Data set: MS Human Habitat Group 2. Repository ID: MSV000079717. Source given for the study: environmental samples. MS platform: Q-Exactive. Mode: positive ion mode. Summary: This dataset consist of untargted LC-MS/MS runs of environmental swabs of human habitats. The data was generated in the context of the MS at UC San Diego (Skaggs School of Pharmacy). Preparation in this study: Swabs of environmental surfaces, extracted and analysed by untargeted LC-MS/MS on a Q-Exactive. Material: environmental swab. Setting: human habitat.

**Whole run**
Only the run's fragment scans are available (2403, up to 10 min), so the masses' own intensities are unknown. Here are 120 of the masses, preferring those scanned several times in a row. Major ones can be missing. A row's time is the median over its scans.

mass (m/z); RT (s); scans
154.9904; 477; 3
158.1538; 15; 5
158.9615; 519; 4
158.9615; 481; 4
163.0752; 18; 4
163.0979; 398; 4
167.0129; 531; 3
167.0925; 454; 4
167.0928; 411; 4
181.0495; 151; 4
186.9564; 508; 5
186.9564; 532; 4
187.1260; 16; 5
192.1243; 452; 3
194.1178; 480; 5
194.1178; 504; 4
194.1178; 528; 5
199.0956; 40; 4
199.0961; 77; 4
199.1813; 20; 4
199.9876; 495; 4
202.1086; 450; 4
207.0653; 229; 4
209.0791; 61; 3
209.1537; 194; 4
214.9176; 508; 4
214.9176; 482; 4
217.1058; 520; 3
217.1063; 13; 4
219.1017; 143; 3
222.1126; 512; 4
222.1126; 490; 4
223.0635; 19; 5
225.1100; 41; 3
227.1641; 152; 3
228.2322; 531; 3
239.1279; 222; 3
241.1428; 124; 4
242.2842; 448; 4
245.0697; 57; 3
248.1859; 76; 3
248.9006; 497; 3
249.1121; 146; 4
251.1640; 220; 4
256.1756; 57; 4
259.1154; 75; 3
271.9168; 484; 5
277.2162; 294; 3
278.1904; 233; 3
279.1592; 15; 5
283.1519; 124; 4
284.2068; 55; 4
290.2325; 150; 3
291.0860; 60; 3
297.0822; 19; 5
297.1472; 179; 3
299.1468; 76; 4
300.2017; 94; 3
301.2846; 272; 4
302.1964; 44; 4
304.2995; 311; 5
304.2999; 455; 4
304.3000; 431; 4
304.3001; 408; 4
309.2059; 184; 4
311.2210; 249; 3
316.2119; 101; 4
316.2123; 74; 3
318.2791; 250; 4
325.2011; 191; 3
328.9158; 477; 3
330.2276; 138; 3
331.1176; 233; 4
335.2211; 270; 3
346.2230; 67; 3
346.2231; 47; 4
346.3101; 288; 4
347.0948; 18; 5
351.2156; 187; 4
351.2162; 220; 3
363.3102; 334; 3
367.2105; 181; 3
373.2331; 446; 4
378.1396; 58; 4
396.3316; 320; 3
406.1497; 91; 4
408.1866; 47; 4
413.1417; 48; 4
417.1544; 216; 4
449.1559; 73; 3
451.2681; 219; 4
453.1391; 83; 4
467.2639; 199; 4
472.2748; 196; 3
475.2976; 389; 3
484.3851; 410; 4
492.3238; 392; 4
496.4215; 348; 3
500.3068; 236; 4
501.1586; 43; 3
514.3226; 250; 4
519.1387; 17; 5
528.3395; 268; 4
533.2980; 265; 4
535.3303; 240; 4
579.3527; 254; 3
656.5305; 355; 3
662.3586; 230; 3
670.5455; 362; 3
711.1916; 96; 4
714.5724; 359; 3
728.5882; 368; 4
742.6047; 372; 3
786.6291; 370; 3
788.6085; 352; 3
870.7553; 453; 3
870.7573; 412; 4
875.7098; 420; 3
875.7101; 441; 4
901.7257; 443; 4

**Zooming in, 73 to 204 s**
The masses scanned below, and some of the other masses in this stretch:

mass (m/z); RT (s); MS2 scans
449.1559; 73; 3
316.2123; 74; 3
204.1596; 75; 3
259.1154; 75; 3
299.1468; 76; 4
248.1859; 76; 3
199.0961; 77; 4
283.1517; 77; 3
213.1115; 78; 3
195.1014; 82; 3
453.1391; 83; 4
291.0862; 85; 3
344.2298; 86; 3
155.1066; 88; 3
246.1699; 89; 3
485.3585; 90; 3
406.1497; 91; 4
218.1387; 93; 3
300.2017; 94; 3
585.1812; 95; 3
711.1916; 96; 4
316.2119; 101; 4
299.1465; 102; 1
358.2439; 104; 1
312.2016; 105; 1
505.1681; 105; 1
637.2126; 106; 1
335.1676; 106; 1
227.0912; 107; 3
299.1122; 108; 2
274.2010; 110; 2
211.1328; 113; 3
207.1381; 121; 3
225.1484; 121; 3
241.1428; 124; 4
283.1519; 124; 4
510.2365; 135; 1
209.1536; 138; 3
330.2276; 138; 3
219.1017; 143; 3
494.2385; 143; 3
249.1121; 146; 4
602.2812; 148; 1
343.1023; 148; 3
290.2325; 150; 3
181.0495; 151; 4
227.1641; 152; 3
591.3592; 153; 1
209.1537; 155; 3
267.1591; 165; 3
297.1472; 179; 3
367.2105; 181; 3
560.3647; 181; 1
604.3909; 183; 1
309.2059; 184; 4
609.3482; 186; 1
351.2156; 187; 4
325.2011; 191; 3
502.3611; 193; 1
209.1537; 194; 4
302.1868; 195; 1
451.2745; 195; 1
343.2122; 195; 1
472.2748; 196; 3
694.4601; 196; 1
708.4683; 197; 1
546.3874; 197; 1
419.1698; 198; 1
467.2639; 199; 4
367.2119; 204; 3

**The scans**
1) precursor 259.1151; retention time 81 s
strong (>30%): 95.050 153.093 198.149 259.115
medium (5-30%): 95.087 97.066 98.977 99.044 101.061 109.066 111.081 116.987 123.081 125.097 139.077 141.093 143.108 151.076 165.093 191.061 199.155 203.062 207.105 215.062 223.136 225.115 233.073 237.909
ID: Composition C10H20NaO6+; not identified further. This ion alone may not settle the call. Some main peaks are unassigned, so the spectrum may be mixed.

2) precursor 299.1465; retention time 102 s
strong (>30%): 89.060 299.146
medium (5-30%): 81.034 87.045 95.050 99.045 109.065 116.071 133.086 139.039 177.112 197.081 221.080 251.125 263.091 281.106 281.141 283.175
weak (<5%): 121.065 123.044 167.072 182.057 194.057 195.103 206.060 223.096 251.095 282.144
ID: By mass alone: 121.065 C8H9O+, 116.071 C5H10NO2+, 109.065 C7H9O+, 99.045 C5H7O2+, 95.050 C6H7O+, 89.060 C4H9O2+, 87.045 C4H7O2+, 81.034 C5H5O+. Formula: undetermined. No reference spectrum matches.

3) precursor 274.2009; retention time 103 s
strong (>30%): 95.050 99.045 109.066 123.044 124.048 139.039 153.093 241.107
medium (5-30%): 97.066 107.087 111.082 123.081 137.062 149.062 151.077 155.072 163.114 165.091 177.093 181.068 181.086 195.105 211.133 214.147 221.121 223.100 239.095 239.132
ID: By mass alone: 99.045 C5H7O2+. Formula: undetermined. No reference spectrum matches.

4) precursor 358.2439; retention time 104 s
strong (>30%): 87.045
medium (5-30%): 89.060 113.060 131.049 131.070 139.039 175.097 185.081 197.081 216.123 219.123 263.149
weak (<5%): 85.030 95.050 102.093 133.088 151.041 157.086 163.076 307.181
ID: By mass alone: 139.039 C7H7O3+, 131.070 C6H11O3+, 113.060 C6H9O2+, 89.060 C4H9O2+, 87.045 C4H7O2+. Formula: undetermined. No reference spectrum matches.

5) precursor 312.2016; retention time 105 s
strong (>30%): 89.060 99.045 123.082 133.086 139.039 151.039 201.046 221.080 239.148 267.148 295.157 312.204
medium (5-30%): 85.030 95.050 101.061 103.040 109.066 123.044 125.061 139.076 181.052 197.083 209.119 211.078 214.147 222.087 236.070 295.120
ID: Composition C13H30NO7+; not identified further. This scan alone may not settle the call.

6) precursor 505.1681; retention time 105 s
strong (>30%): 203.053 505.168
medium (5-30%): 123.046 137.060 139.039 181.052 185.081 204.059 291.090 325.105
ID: [M+Na]+ of C23H30O11; a weak lead is Hovetrichoside A, COc1cc(C(CO)C(OC2OC(CO)C(O)C(O)C2O)c2ccc(O)c(OC)c2)ccc1O or something close to it.
Peaks: 137.060 C8H9O2+ | 139.039 C7H7O3+ | 185.081 C9H13O4+ | 203.053 C6H12NaO6+ | 325.105 C17H18NaO5+ | 505.168 C23H30NaO11+ (precursor)

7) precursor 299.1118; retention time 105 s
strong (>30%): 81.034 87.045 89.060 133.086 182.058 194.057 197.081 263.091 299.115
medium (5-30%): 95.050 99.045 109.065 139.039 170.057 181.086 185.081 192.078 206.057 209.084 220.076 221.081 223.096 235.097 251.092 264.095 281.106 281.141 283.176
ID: Ion formula probably C14H19O7+. This scan alone may not settle the call.
Peaks: 81.034 C5H5O+ | 87.045 C4H7O2+ | 89.060 C4H9O2+ | 95.050 C6H7O+ | 99.045 C5H7O2+ | 109.065 C7H9O+ | 139.039 C7H7O3+ | 170.057 C8H10O4+• | 181.086 C10H13O3+ | 182.058 C9H10O4+• | 185.081 C9H13O4+ | 192.078 C11H12O3+• | 194.057 C10H10O4+• | 197.081 C10H13O4+ | 206.057 C11H10O4+• | 221.081 C12H13O4+ loss of C2H6O3 | 223.096 C12H15O4+ loss of C2H4O3 | 235.097 C13H15O4+ loss of CH2O2 + H2O | 251.092 C13H15O5+ loss of CH4O2 | 263.091 C14H15O5+ loss of 2 H2O | 299.115 C14H19O7+ (precursor)

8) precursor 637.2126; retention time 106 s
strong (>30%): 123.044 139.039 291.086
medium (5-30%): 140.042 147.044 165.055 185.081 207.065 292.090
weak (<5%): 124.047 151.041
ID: By mass alone: 139.039 C7H7O3+, 123.044 C7H7O2+. Formula: undetermined. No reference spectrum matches.

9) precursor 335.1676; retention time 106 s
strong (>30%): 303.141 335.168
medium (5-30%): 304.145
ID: Losses from the precursor: CH4O to 303.141. Formula candidates: C13H28NaO8+ 0.44; C19H27O3S+ 0.29. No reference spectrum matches.

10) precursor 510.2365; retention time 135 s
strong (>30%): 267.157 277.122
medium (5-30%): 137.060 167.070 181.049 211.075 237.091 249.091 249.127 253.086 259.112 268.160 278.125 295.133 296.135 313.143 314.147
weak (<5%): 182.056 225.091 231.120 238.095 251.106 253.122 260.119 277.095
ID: Ion C25H36NO10+, likely [M+NH4]+ of C25H32O10; structure open.
Peaks: 137.060 C8H9O2+ | 167.070 C9H11O3+ | 181.049 C9H9O4+ | 211.075 C14H11O2+ | 237.091 C16H13O2+ | 249.091 C17H13O2+ | 249.127 C18H17O+ | 251.106 C17H15O2+ | 253.086 C16H13O3+ | 259.112 C19H15O+ | 277.122 C19H17O2+ | 313.143 C19H21O4+

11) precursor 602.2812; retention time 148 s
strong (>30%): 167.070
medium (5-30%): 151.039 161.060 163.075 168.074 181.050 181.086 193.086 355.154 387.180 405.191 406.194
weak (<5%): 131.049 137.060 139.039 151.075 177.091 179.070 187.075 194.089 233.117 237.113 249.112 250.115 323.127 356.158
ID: [M+NH4]+ of C28H40O13; a weak lead is COc1cc(CC(CO)C(COC2OC(CO)C(O)C(O)C2O)Cc2cc(OC)c(O)c(OC)c2)cc(OC)c1O or something close to it. Class: Lignan glycosides.
Peaks: 131.049 C9H7O+ | 151.039 C8H7O3+ | 151.075 C9H11O2+ | 161.060 C10H9O2+ | 163.075 C10H11O2+ | 167.070 C9H11O3+ | 177.091 C11H13O2+ | 179.070 C10H11O3+ | 181.050 C9H9O4+ | 181.086 C10H13O3+ | 193.086 C11H13O3+ | 233.117 C14H17O3+ | 249.112 C14H17O4+ | 405.191 C22H29O7+
Candidates for C28H40O13 [M+NH4]+, with the chance of each: COc1cc(CC(CO)C(COC2OC(CO)C(O)C(O)C2O)Cc2cc(OC)c(O)c(OC)c2)cc(OC)c1O: 23% | COCC(Cc1cc(OC)c(O)c(OC)c1)C(COC1OC(CO)C(O)C(O)C1O)Cc1cc(O)c(O)c(OC)c1: 4% | COc1cc(CC(CO)C(CO)Cc2cc(OC)c(OC3OC(CO)C(O)C(O)C3O)c(OC)c2)cc(OC)c1O: 3% | something else: 70%

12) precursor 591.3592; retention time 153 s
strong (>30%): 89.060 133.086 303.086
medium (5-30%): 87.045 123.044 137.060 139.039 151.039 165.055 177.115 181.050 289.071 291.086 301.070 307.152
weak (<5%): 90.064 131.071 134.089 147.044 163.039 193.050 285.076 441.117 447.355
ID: [M+H]+ of C26H54O14; probably HO-PEG13-OH, OCCOCCOCCOCCOCCOCCOCCOCCOCCOCCOCCOCCOCCO or a near isomer. Class: Organooxygen compounds.
Peaks: 87.045 C4H7O2+ | 89.060 C4H9O2+ | 123.044 C7H7O2+ | 131.071 C6H11O3+ | 137.060 C8H9O2+ | 139.039 C7H7O3+ | 147.044 C9H7O2+ | 151.039 C8H7O3+ | 165.055 C9H9O3+ | 181.050 C9H9O4+ | 193.050 C10H9O4+ | 291.086 C15H15O6+
Candidates for C26H54O14 [M+H]+, with the chance of each: HO-PEG13-OH, OCCOCCOCCOCCOCCOCCOCCOCCOCCOCCOCCOCCOCCO: 40% | something else: 60%

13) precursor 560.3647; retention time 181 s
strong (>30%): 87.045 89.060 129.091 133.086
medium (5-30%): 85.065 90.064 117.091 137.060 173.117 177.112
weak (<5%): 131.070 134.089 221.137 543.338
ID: [M+NH4]+ of C25H50O12; best candidate, uncertain: C=CCOCCOCCOCCOCCOCCOCCOCCOCCOCCOCCOCCO. Class: Organooxygen compounds.
Peaks: 85.065 C5H9O+ | 87.045 C4H7O2+ | 89.060 C4H9O2+ | 117.091 C6H13O2+ | 129.091 C7H13O2+ | 131.070 C6H11O3+ | 137.060 C8H9O2+ | 173.117 C9H17O3+ | 177.112 C8H17O4+ | 543.338 C25H51O12+ loss of NH3
Candidates for C25H50O12 [M+NH4]+, with the chance of each: C=CCOCCOCCOCCOCCOCCOCCOCCOCCOCCOCCOCCO: 61% | something else: 39%

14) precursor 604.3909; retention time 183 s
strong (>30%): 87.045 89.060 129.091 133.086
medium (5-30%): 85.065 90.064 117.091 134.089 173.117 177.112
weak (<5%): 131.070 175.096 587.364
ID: [M+NH4]+ of C27H54O13; best candidate, uncertain: C=CCOCCOCCOCCOCCOCCOCCOCCOCCOCCOCCOCCOCCO. Class: Organooxygen compounds.
Peaks: 85.065 C5H9O+ | 87.045 C4H7O2+ | 89.060 C4H9O2+ | 117.091 C6H13O2+ | 129.091 C7H13O2+ | 131.070 C6H11O3+ | 173.117 C9H17O3+ | 177.112 C8H17O4+
Candidates for C27H54O13 [M+NH4]+, with the chance of each: C=CCOCCOCCOCCOCCOCCOCCOCCOCCOCCOCCOCCOCCO: 56% | something else: 44%

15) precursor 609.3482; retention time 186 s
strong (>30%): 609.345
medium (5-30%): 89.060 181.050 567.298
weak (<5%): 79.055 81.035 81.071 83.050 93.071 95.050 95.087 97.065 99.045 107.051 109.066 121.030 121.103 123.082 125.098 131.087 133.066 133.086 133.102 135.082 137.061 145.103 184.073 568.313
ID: Elutes with scan 14, and the two masses fit one molecule, C27H54O13, as [M+NH4]+ there and [M+Na]+ here. Going by this scan only: By mass alone: 97.065 C6H9O+, 89.060 C4H9O2+. Formula: undetermined. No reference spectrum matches.

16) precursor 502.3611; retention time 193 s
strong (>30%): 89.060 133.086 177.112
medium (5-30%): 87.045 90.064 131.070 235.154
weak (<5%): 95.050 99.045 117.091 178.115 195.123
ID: Ion C23H52NO10+, likely [M+NH4]+ of C23H48O10; structure open. This scan alone may not settle the call.
Peaks: 87.045 C4H7O2+ | 89.060 C4H9O2+ | 131.070 C6H11O3+ | 177.112 C8H17O4+ | 235.154 C11H23O5+
Candidates for C23H48O10 [M+NH4]+, with the chance of each: CC(CO)OCC(C)OCC(C)OCC(C)OCC(C)OCCOCCOCCOCCO (in silico): 6% | CC(O)COC(C)COC(C)COC(C)COC(C)COCCOCCOCCOCCO (in silico): 6% | something else: 88%

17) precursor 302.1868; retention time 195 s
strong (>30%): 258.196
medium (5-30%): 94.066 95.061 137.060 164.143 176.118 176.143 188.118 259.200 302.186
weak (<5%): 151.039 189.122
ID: Losses from the precursor: CO2 to 258.196. Formula candidates: C17H24N3O2+ 0.82. Top candidate: [M+H]+ of C17H23N3O2. If C17H24N3O2+: assigned product ions: 258.196 C16H24N3+, 188.118 C11H14N3+, 176.143 C12H18N+, 176.118 C10H14N3+, 164.143 C11H18N+, 137.060 C8H9O2+, 95.061 C5H7N2+, 94.066 C6H8N+. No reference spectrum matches.

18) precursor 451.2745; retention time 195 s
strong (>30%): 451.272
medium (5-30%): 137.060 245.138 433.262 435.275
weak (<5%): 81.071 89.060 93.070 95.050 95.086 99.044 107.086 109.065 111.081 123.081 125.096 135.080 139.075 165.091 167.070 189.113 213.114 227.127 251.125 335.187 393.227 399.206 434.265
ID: By mass alone: 135.080 C9H11O+, 125.096 C8H13O+, 123.081 C8H11O+, 111.081 C7H11O+, 109.065 C7H9O+, 107.086 C8H11+, 99.044 C5H7O2+, 95.086 C7H11+, 95.050 C6H7O+, 93.070 C7H9+, 89.060 C4H9O2+, 81.071 C6H9+. Formula: undetermined. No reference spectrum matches.

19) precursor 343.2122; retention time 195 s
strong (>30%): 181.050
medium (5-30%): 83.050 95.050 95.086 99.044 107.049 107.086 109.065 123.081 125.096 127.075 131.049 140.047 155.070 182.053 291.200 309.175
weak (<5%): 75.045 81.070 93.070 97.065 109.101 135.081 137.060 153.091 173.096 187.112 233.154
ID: Ion formula probably C18H31O6+. This ion alone may not settle the call.
Peaks: 75.045 C3H7O2+ | 81.070 C6H9+ | 83.050 C5H7O+ | 93.070 C7H9+ | 95.050 C6H7O+ | 95.086 C7H11+ | 97.065 C6H9O+ | 99.044 C5H7O2+ | 107.049 C7H7O+ | 107.086 C8H11+ | 109.065 C7H9O+ | 109.101 C8H13+ | 123.081 C8H11O+ | 125.096 C8H13O+ | 127.075 C7H11O2+ | 131.049 C9H7O+ | 135.081 C9H11O+ | 137.060 C8H9O2+ | 153.091 C9H13O2+ | 155.070 C8H11O3+ | 173.096 C12H13O+ | 181.050 C9H9O4+ | 187.112 C13H15O+ | 233.154 C15H21O2+

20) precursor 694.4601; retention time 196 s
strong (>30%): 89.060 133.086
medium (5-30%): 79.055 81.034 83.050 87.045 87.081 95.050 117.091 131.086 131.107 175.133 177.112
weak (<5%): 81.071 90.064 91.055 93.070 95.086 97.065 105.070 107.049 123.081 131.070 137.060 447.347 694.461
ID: Ion formula probably C31H68NO15+.
Peaks: 79.055 C6H7+ | 81.034 C5H5O+ | 83.050 C5H7O+ | 87.045 C4H7O2+ | 87.081 C5H11O+ | 89.060 C4H9O2+ | 93.070 C7H9+ | 95.050 C6H7O+ | 105.070 C8H9+ | 107.049 C7H7O+ | 117.091 C6H13O2+ | 131.086 C10H11+ | 131.107 C7H15O2+ | 137.060 C8H9O2+ | 175.133 C9H19O3+ | 177.112 C8H17O4+ | 694.461 C31H68NO15+ (precursor)
Candidates for C31H64O15 [M+NH4]+, with the chance of each: CCCOCCOCCOCCOCCOCCOCCOCCOCCOCCOCCOCCOCCOCCOCCO: 26% | something else: 74%

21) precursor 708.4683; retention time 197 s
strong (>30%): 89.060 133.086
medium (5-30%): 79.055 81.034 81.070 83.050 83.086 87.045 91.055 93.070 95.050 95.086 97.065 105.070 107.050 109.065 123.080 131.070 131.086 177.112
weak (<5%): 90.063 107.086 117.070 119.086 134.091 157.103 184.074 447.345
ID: Ion formula probably C39H66NO10+.
Peaks: 79.055 C6H7+ | 81.034 C5H5O+ | 81.070 C6H9+ | 83.050 C5H7O+ | 83.086 C6H11+ | 87.045 C4H7O2+ | 91.055 C7H7+ | 93.070 C7H9+ | 95.050 C6H7O+ | 95.086 C7H11+ | 97.065 C6H9O+ | 105.070 C8H9+ | 107.050 C7H7O+ | 107.086 C8H11+ | 109.065 C7H9O+ | 117.070 C9H9+ | 119.086 C9H11+ | 123.080 C8H11O+ | 131.070 C6H11O3+ | 131.086 C10H11+

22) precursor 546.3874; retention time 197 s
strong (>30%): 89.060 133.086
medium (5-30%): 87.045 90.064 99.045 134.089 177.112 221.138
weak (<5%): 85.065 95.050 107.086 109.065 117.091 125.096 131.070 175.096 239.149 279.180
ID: Ion C25H56NO11+, likely [M+NH4]+ of C25H52O11; structure open. This scan alone may not settle the call.
Peaks: 87.045 C4H7O2+ | 89.060 C4H9O2+ | 99.045 C5H7O2+ | 109.065 C7H9O+ | 125.096 C8H13O+ | 131.070 C6H11O3+ | 177.112 C8H17O4+ | 221.138 C10H21O5+ | 239.149 C10H23O6+ | 279.180 C13H27O6+
Candidates for C25H52O11 [M+NH4]+, with the chance of each: CC(CO)OCC(C)OCC(C)OCC(C)OCC(C)OCCOCCOCCOCCOCCO (in silico): 9% | CC(O)COC(C)COC(C)COC(C)COC(C)COCCOCCOCCOCCOCCO (in silico): 4% | something else: 87%

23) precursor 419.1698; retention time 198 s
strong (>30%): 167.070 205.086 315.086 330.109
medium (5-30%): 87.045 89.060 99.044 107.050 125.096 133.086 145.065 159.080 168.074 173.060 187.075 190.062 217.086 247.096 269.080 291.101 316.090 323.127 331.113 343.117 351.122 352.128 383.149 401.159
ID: [M+H]+ of C22H26O8; probably syringaresinol, COc1cc(C2OCC3C(c4cc(OC)c(O)c(OC)c4)OCC23)cc(OC)c1O or a near isomer.
Peaks: 87.045 C4H7O2+ | 89.060 C4H9O2+ | 99.044 C5H7O2+ | 107.050 C7H7O+ | 125.096 C8H13O+ | 145.065 C10H9O+ | 159.080 C11H11O+ | 167.070 C9H11O3+ | 173.060 C11H9O2+ | 187.075 C12H11O2+ | 205.086 C12H13O3+ | 217.086 C13H13O3+ | 247.096 C14H15O4+ | 269.080 C16H13O4+ | 291.101 C19H15O3+ | 315.086 C17H15O6+ | 330.109 C18H18O6+• | 343.117 C19H19O6+ loss of C3H8O2 | 351.122 C21H19O5+ | 383.149 C22H23O6+ loss of 2 H2O | 401.159 C22H25O7+ loss of H2O
Candidates for C22H26O8 [M+H]+, with the chance of each: syringaresinol, COc1cc(C2OCC3C(c4cc(OC)c(O)c(OC)c4)OCC23)cc(OC)c1O: 33% | something else: 67%

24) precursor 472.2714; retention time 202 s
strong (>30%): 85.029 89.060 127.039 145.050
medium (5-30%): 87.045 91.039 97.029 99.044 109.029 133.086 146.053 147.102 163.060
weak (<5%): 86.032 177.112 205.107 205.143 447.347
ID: By mass alone: 127.039 C6H7O3+, 109.029 C6H5O2+, 99.044 C5H7O2+, 97.029 C5H5O2+, 91.039 C3H7O3+, 89.060 C4H9O2+, 87.045 C4H7O2+, 85.029 C4H5O2+. Formula candidates: C24H42NO6S+ 0.20. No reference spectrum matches.

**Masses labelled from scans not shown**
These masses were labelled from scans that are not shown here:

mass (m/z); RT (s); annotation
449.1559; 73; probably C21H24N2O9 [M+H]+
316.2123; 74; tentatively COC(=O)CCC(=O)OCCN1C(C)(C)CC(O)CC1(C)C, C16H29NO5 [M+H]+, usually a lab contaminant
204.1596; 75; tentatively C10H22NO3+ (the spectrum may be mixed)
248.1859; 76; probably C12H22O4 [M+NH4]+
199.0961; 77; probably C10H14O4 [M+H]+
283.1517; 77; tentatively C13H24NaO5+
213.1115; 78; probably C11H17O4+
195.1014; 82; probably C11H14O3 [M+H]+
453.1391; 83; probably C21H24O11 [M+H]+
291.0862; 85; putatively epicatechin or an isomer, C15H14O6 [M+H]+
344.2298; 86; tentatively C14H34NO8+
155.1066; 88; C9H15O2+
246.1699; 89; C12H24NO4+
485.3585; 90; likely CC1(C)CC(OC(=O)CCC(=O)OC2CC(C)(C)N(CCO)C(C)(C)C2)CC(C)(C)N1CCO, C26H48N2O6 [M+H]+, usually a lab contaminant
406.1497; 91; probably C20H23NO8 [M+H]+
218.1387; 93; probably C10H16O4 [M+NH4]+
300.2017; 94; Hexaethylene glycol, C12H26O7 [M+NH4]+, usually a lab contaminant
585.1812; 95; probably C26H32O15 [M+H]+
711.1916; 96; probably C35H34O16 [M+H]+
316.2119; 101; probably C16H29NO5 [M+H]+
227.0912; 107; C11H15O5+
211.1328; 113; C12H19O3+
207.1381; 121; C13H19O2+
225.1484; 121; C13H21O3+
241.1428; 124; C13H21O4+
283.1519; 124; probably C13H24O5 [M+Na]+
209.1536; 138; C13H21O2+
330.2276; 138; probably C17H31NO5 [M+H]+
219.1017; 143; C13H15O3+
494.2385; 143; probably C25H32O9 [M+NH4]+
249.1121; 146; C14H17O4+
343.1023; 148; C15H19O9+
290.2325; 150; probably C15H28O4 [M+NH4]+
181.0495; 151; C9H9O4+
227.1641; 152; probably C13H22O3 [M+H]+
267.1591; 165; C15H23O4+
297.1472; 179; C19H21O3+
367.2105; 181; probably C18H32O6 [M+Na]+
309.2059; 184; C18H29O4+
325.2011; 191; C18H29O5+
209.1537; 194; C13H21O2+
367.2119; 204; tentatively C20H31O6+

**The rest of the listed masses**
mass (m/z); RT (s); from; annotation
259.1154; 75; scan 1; probably C10H20NaO6+ (the spectrum may be mixed)
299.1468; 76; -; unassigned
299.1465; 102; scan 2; unassigned
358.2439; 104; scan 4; unassigned
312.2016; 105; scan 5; probably C13H30NO7+
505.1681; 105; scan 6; tentatively Hovetrichoside A or an isomer, C23H30O11 [M+Na]+
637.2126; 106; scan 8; unassigned
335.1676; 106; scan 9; unassigned
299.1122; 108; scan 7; tentatively C14H19O7+
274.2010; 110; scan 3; unassigned
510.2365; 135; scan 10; probably C25H32O10 [M+NH4]+
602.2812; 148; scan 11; tentatively COc1cc(CC(CO)C(COC2OC(CO)C(O)C(O)C2O)Cc2cc(OC)c(O)c(OC)c2)cc(OC)c1O or an isomer, C28H40O13 [M+NH4]+
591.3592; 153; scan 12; likely HO-PEG13-OH or an isomer, C26H54O14 [M+H]+, usually a lab contaminant
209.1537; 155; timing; probably [M+H-H2O]+ of the molecule that gives 227.1641 (C13H22O3)
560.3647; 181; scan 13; tentatively C=CCOCCOCCOCCOCCOCCOCCOCCOCCOCCOCCOCCO, C25H50O12 [M+NH4]+, usually a lab contaminant
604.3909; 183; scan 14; tentatively C=CCOCCOCCOCCOCCOCCOCCOCCOCCOCCOCCOCCOCCO, C27H54O13 [M+NH4]+, usually a lab contaminant
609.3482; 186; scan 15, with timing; probably [M+Na]+ of the molecule that gives 604.3909 (tentatively C=CCOCCOCCOCCOCCOCCOCCOCCOCCOCCOCCOCCOCCO), usually a lab contaminant
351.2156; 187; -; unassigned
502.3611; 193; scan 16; probably C23H48O10 [M+NH4]+
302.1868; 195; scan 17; unassigned
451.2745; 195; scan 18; unassigned
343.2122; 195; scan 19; tentatively C18H31O6+
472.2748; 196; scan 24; unassigned
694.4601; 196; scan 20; tentatively C31H68NO15+, in a PEG-type series, so probably a contaminant
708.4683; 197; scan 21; tentatively C39H66NO10+
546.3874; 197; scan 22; probably C25H52O11 [M+NH4]+
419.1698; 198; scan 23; likely syringaresinol or an isomer, C22H26O8 [M+H]+
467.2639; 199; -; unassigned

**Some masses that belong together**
- At 152 s, 2 masses probably come from one molecule, C13H22O3: 227.1641 [M+H]+ and 209.1537 [M+H-H2O]+.
- At 183 s, 2 masses probably come from one molecule, tentatively C=CCOCCOCCOCCOCCOCCOCCOCCOCCOCCOCCOCCOCCO (C27H54O13), usually a lab contaminant: 604.3909 [M+NH4]+ and 609.3482 [M+Na]+.